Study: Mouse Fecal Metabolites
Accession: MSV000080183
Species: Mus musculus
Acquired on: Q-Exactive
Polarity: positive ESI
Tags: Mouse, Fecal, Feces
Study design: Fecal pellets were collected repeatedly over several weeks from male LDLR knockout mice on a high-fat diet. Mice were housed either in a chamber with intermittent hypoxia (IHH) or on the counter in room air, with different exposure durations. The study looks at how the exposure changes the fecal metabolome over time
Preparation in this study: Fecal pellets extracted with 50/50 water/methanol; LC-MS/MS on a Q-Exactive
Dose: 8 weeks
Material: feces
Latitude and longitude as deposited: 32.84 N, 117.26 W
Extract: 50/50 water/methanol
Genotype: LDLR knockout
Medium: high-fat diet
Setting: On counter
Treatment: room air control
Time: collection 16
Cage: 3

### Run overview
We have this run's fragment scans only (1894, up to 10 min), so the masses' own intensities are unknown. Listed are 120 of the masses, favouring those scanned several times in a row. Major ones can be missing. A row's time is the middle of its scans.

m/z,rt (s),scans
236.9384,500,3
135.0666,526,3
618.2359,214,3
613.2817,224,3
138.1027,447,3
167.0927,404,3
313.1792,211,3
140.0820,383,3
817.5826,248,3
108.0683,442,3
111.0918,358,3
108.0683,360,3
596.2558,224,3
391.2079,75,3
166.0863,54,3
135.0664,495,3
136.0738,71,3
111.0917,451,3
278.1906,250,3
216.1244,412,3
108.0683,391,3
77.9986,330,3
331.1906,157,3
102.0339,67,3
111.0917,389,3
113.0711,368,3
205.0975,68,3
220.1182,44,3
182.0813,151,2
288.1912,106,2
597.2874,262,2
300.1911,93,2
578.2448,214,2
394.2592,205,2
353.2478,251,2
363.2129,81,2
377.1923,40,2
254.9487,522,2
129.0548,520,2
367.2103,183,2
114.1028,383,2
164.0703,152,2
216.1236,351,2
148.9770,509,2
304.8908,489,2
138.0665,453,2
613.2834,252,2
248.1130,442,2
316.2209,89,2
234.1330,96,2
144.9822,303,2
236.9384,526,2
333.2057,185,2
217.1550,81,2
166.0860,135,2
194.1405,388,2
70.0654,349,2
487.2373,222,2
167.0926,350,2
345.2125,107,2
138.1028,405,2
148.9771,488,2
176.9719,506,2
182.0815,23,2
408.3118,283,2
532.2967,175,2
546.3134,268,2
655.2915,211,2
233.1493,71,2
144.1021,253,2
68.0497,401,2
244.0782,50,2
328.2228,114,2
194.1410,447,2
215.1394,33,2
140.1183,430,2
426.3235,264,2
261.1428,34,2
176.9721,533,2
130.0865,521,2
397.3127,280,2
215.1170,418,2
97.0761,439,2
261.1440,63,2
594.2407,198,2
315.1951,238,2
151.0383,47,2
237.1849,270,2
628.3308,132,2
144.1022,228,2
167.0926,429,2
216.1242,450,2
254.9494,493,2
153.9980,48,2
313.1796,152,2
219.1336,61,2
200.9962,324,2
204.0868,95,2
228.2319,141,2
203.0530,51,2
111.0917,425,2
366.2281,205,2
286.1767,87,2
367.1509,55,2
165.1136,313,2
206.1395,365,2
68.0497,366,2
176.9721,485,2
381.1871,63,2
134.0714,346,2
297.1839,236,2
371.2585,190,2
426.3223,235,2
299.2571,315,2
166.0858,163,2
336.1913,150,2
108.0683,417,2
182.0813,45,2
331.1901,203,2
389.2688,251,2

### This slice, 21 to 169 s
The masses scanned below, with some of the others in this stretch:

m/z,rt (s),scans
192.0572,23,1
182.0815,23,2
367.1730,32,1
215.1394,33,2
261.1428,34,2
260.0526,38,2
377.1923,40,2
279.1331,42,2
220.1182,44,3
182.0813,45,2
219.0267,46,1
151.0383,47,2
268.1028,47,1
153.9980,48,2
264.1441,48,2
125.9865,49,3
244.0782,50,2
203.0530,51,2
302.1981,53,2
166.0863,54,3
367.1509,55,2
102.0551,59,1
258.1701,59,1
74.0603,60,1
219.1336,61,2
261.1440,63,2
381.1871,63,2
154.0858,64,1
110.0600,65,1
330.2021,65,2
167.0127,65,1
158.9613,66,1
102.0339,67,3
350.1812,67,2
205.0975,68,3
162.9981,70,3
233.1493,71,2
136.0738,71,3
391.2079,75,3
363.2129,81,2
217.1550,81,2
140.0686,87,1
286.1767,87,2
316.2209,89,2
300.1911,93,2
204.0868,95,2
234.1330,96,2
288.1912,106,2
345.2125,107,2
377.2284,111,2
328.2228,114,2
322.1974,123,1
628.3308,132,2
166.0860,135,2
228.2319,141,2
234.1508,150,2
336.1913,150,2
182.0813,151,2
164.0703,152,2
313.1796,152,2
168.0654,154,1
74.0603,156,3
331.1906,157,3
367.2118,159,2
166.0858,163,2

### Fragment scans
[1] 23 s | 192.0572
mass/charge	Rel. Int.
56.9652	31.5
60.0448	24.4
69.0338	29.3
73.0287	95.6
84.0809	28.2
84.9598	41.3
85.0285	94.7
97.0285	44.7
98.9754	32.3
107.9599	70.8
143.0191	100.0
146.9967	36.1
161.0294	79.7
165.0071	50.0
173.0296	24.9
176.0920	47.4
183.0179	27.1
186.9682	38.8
No confident match or formula.

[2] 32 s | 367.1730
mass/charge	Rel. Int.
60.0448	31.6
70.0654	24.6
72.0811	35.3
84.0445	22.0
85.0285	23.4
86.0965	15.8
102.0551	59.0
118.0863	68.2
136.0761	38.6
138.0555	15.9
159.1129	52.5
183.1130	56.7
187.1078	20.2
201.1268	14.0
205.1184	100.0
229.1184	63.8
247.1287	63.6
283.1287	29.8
Likely formula C14H26N2O9 ([M+H]+, ion C14H27N2O9+). Estimated probability 0.76.
Fragment ions:
m/z 60.0448 C2H6NO+
m/z 70.0654 C4H8N+
m/z 72.0811 C4H10N+
m/z 84.0445 C4H6NO+
m/z 85.0285 C4H5O2+
m/z 86.0965 C5H12N+
m/z 102.0551 C4H8NO2+
m/z 118.0863 C5H12NO2+
m/z 136.0761 C8H10NO+
m/z 138.0555 C7H8NO2+
m/z 159.1129 C7H15N2O2+
m/z 183.1130 C9H15N2O2+
m/z 187.1078 C8H15N2O3+
m/z 205.1184 C8H17N2O4+
m/z 229.1184 C10H17N2O4+
m/z 247.1287 C10H19N2O5+
m/z 283.1287 C13H19N2O5+

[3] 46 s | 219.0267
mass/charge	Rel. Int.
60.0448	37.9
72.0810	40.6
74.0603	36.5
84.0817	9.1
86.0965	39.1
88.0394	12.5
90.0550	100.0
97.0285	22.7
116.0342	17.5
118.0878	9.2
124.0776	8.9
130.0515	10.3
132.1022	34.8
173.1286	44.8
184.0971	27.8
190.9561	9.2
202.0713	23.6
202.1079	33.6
Fragments with one fitting formula: 116.0342 C4H6NO3+, 90.0550 C3H8NO2+, 88.0394 C3H6NO2+, 74.0603 C3H8NO+, 60.0448 C2H6NO+.

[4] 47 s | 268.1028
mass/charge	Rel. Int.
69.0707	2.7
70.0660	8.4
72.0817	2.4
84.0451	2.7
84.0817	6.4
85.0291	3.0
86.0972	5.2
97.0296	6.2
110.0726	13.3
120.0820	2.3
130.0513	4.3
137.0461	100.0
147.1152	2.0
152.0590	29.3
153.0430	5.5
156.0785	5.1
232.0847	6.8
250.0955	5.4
Ion formula probably C10H14N5O4+. Estimated probability 0.55.
Fragment ions:
m/z 70.0660 C4H8N+
m/z 84.0817 C5H10N+
m/z 97.0296 C5H5O2+
m/z 137.0461 C5H5N4O+
m/z 152.0590 C7H8N2O2+•
m/z 232.0847 C10H10N5O2+ loss of 2 H2O

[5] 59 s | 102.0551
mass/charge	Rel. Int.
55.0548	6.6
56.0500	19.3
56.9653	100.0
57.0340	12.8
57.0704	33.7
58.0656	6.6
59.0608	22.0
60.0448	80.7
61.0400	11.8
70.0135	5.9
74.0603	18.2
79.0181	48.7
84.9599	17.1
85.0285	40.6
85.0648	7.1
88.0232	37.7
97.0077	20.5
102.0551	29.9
Ion formula C4H8NO2+; adduct and structure open. Much of the strong signal is not assigned to this ion.

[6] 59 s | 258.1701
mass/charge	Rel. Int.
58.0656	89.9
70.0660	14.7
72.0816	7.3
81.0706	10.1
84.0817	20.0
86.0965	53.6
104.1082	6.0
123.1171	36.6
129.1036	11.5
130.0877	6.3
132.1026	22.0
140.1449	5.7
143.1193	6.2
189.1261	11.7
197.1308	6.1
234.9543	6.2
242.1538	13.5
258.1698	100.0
Ion formula probably C13H24NO4+. This spectrum alone may not be enough to confirm it. Estimated probability 0.75.
Fragment ions:
m/z 58.0656 C3H8N+
m/z 70.0660 C4H8N+
m/z 72.0816 C4H10N+
m/z 81.0706 C6H9+
m/z 84.0817 C5H10N+
m/z 86.0965 C5H12N+
m/z 104.1082 C5H14NO+
m/z 123.1171 C9H15+
m/z 132.1026 C6H14NO2+
m/z 258.1698 C13H24NO4+ precursor
Structure candidates for C13H23NO4 [M+H]+, most likely first:
4-oxo-4-(2,2,6,6-tetramethylpiperidin-4-yl)oxybutanoic acid, CC1(C)CC(OC(=O)CCC(=O)O)CC(C)(C)N1: 32%
COC(=O)CC(=O)OC1CC(C)(C)NC(C)(C)C1: 5%
other: 63%

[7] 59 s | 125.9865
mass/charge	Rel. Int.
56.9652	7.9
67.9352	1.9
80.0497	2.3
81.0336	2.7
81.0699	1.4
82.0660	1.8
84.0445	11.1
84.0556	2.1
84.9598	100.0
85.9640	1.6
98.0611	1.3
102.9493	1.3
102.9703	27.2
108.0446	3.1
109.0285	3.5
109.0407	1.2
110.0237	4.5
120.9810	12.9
Probably not a sample metabolite as such: calcium adduct ion, CaC3H4NO2+. Estimated probability 0.65.

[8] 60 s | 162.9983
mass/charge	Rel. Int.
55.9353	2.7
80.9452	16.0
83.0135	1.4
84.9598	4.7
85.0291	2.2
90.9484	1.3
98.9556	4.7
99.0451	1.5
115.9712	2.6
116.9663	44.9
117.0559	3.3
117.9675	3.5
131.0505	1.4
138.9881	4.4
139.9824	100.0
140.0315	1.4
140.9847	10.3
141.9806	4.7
Reads as inorganic or metal-containing ion. Estimated probability 0.80.

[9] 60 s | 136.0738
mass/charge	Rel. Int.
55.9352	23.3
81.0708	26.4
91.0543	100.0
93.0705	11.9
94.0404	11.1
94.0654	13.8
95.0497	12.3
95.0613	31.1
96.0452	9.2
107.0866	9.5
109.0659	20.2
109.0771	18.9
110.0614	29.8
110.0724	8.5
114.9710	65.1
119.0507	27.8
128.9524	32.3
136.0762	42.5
Ion formula C6H11NNaO+; adduct and structure open. Another ion of the same compound would help confirm this.

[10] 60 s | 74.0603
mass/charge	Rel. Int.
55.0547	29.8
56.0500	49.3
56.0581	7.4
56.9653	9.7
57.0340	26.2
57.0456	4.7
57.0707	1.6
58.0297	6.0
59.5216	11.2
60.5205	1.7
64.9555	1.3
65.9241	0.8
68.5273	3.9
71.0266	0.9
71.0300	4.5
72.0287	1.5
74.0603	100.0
Likely formula C3H7NO ([M+H]+, ion C3H8NO+). A better scan would help confirm this. Estimated probability 0.93.
Fragment ions:
m/z 56.0500 C3H6N+ loss of H2O
m/z 57.0340 C3H5O+ loss of NH3
m/z 58.0297 C2H4NO+ loss of CH4
m/z 74.0603 C3H8NO+ precursor
Structure candidates for C3H7NO [M+H]+, most likely first:
Propanamide, CCC(N)=O: 32%
Aminoacetone, CC(=O)CN: 16%
3-Aminopropanal, NCCC=O: 3%
other: 49%

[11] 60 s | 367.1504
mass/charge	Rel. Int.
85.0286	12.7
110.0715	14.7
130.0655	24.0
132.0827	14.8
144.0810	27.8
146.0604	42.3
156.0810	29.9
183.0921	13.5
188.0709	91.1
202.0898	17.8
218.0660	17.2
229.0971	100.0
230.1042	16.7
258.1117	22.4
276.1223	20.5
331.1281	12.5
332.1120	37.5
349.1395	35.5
Likely 1-beta-D-Glucopyranosyl-L-tryptophan, NC(Cc1cn(C2OC(CO)C(O)C(O)C2O)c2ccccc12)C(=O)O or a close isomer (C17H22N2O7, [M+H]+). Estimated probability 0.85.
Fragment ions:
m/z 85.0286 C4H5O2+
m/z 130.0655 C9H8N+
m/z 144.0810 C10H10N+
m/z 146.0604 C9H8NO+
m/z 156.0810 C11H10N+
m/z 183.0921 C12H11N2+
m/z 188.0709 C11H10NO2+
m/z 218.0660 C8H12NO6+
m/z 229.0971 C13H13N2O2+
m/z 230.1042 C10H16NO5+
m/z 258.1117 C15H16NO3+
m/z 276.1223 C15H18NO4+ loss of C2H5NO3
m/z 331.1281 C17H19N2O5+ loss of 2 H2O
m/z 332.1120 C17H18NO6+ loss of H2O + NH3
m/z 349.1395 C17H21N2O6+ loss of H2O

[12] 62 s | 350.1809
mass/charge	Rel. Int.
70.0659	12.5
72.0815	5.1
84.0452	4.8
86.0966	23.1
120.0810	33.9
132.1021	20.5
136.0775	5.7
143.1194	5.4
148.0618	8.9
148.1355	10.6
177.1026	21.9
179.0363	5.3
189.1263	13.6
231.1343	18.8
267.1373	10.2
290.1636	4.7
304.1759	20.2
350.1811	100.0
Ion formula probably C15H28NO8+. A better scan would help confirm this. Estimated probability 0.74.
Fragment ions:
m/z 70.0659 C4H8N+
m/z 72.0815 C4H10N+
m/z 84.0452 C4H6NO+
m/z 86.0966 C5H12N+
m/z 120.0810 C8H10N+
m/z 132.1021 C6H14NO2+
m/z 189.1263 C13H17O+
m/z 304.1759 C14H26NO6+ loss of CH2O2
m/z 350.1811 C15H28NO8+ precursor

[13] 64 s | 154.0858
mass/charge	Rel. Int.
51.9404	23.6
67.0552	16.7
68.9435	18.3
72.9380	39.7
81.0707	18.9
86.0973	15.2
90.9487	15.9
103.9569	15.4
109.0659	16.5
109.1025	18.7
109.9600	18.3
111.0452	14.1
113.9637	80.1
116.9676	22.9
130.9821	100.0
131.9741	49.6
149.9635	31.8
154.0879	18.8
Likely formula C8H11NO2 ([M+H]+, ion C8H12NO2+). Much of the strong signal is not assigned to this ion.

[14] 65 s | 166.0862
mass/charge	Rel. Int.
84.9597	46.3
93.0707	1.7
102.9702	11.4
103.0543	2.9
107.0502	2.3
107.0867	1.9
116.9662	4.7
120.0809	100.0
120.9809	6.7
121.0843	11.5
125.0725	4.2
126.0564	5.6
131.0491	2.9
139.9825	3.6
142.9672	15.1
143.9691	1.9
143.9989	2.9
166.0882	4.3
[M+H]+ of C9H11NO2, probably Phenylalanine, NC(Cc1ccccc1)C(=O)O. Estimated probability 0.81.
Fragment ions:
m/z 120.0809 C8H10N+ phenylalanine immonium
m/z 166.0882 C9H12NO2+ precursor
Structure candidates for C9H11NO2 [M+H]+, most likely first:
Phenylalanine, NC(Cc1ccccc1)C(=O)O: 81%
other: 19%

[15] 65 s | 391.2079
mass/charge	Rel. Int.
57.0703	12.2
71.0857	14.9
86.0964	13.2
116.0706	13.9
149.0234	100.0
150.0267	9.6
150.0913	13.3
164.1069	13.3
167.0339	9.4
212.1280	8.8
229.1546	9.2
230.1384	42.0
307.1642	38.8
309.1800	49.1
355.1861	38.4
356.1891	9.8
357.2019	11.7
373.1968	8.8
Likely formula C17H30N2O8 ([M+H]+, ion C17H31N2O8+). A better scan would help confirm this. Estimated probability 0.85.
Fragment ions:
m/z 57.0703 C4H9+
m/z 71.0857 C5H11+
m/z 86.0964 C5H12N+
m/z 116.0706 C5H10NO2+
m/z 149.0234 C8H5O3+
m/z 150.0913 C9H12NO+
m/z 164.1069 C10H14NO+
m/z 167.0339 C8H7O4+
m/z 212.1280 C11H18NO3+
m/z 229.1546 C11H21N2O3+
m/z 230.1384 C11H20NO4+
m/z 307.1642 C16H23N2O4+
m/z 309.1800 C16H25N2O4+
m/z 355.1861 C17H27N2O6+ loss of 2 H2O
m/z 373.1968 C17H29N2O7+ loss of H2O

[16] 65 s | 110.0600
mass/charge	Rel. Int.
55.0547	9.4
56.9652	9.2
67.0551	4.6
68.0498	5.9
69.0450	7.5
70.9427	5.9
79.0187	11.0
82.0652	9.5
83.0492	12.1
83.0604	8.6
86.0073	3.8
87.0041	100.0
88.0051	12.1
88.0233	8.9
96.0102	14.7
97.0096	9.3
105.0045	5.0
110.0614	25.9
Ion formula probably C6H8NO+. A better scan would help confirm this. Much of the strong signal is not assigned to this ion.

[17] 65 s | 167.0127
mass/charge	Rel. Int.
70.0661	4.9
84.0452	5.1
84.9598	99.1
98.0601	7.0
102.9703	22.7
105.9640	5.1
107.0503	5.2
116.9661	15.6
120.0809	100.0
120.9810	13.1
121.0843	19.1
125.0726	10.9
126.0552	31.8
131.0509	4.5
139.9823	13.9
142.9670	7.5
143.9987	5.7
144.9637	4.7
Reads as inorganic or metal-containing ion. A better scan would help confirm this. Estimated probability 0.78.

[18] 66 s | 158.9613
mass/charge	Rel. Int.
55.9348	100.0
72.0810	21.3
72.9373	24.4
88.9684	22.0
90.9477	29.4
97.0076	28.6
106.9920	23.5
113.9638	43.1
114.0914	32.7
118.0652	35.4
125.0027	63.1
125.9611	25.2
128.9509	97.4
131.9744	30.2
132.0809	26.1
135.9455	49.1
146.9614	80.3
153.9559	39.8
Reads as inorganic or metal-containing ion. Estimated probability 0.80.

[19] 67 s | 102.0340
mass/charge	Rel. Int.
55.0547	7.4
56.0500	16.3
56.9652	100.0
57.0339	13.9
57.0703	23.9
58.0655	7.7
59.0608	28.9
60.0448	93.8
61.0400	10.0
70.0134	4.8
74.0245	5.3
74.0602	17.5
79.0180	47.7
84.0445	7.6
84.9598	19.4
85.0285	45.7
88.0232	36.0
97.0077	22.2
Unassigned.

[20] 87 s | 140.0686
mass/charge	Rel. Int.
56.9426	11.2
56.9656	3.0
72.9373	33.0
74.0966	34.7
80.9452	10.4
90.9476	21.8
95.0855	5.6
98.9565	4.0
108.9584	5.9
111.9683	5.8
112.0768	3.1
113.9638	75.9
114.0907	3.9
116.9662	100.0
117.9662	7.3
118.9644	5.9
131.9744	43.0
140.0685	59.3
Unknown.

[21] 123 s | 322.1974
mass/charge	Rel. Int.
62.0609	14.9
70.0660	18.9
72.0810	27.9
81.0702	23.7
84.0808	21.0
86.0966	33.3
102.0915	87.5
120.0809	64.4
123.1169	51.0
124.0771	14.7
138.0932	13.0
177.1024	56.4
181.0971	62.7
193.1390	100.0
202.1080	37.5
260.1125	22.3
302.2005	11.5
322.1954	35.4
Fragments with one fitting formula: 123.1169 C9H15+, 120.0809 C8H10N+, 86.0966 C5H12N+, 84.0808 C5H10N+, 81.0702 C6H9+, 72.0810 C4H10N+, 70.0660 C4H8N+, 62.0609 C2H8NO+. Often a marker: 120.0809 (phenylalanine immonium), 86.0966 (leucine or isoleucine immonium), 84.0808 (lysine or pipecolate immonium); isomers are possible.

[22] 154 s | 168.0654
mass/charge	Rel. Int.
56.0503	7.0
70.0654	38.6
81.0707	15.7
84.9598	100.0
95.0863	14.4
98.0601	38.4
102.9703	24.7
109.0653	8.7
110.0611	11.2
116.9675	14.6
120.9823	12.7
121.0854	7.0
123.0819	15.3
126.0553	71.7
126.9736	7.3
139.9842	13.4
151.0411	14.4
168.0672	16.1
Likely formula C8H9NO3 ([M+H]+, ion C8H10NO3+).

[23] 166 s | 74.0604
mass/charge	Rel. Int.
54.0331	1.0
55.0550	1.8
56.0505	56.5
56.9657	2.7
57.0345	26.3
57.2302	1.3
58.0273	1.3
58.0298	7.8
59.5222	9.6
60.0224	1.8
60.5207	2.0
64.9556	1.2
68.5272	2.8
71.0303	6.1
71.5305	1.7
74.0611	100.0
Likely formula C3H7NO ([M+H]+, ion C3H8NO+). Estimated probability 0.98.
Fragment ions:
m/z 56.0505 C3H6N+ loss of H2O
m/z 57.0345 C3H5O+ loss of NH3
m/z 58.0298 C2H4NO+ loss of CH4
m/z 74.0611 C3H8NO+ precursor
Structure candidates for C3H7NO [M+H]+, most likely first:
Aminoacetone, CC(=O)CN: 26%
Propanamide, CCC(N)=O: 4%
3-Aminopropanal, NCCC=O: 3%
other: 67%

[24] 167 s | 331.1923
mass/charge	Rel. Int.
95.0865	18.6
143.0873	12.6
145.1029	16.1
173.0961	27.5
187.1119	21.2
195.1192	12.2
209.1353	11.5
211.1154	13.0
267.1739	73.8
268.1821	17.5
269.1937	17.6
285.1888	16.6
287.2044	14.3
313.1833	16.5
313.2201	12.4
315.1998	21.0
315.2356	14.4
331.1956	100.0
Losses from the precursor: H2O to 313.1833. Fragments with one fitting formula: 95.0865 C7H11+.

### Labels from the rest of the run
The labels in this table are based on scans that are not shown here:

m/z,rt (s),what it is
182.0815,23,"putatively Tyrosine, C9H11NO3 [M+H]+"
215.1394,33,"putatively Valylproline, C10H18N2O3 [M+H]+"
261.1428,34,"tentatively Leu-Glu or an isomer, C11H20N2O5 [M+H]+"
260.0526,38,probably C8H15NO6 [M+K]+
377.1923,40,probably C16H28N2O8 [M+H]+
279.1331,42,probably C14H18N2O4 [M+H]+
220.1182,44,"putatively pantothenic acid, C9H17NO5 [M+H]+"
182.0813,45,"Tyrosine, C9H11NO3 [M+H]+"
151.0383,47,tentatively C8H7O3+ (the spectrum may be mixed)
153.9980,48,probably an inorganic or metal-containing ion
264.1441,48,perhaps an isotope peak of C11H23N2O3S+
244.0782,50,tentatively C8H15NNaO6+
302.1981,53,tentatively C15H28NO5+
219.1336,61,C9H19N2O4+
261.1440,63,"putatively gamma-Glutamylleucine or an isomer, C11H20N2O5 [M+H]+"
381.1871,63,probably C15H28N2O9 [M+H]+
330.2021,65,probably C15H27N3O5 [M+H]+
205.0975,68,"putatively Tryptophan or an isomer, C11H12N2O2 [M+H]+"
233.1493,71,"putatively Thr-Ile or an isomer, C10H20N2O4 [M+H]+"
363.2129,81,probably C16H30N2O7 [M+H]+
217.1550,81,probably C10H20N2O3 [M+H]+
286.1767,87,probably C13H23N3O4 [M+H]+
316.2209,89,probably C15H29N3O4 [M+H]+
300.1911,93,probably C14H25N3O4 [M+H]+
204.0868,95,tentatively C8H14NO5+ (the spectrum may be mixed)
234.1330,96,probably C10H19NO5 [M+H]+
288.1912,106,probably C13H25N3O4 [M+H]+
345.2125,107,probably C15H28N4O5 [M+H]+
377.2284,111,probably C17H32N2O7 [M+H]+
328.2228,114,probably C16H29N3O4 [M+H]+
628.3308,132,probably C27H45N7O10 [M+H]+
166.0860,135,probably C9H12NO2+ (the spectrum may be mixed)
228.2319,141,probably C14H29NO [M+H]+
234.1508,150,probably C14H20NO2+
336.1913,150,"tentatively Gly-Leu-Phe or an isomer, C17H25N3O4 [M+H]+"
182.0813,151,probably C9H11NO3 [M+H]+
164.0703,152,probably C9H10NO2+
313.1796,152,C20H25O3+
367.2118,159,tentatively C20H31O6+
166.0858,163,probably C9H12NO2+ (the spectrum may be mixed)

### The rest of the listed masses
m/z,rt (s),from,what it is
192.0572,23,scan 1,no label
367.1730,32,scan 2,probably C14H26N2O9 [M+H]+
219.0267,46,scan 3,no label
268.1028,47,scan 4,tentatively C10H14N5O4+
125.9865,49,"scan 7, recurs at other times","probably a calcium adduct ion (perhaps background, or a peak's tail)"
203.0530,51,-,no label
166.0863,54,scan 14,"likely Phenylalanine, C9H11NO2 [M+H]+"
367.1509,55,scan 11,"likely 1-beta-D-Glucopyranosyl-L-tryptophan or an isomer, C17H22N2O7 [M+H]+"
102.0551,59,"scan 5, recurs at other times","probably C4H8NO2+ (the spectrum may be mixed) (perhaps background, or a peak's tail)"
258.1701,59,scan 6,tentatively C13H24NO4+
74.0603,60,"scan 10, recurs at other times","probably C3H7NO [M+H]+ (perhaps background, or a peak's tail)"
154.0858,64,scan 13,probably C8H11NO2 [M+H]+ (the spectrum may be mixed)
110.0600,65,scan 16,tentatively C6H8NO+ (the spectrum may be mixed)
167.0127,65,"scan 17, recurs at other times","probably an inorganic or metal-containing ion (perhaps background, or a peak's tail)"
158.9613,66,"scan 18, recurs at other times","probably an inorganic or metal-containing ion (perhaps background, or a peak's tail)"
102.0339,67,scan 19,no label
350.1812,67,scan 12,tentatively C15H28NO8+
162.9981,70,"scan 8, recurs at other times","probably an inorganic or metal-containing ion (perhaps background, or a peak's tail)"
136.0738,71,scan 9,probably C6H11NNaO+
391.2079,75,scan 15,probably C17H30N2O8 [M+H]+
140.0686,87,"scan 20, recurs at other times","no label (perhaps background, or a peak's tail)"
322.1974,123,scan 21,no label
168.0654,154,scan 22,probably C8H9NO3 [M+H]+
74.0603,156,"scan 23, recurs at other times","probably C3H7NO [M+H]+ (perhaps background, or a peak's tail)"
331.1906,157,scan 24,no label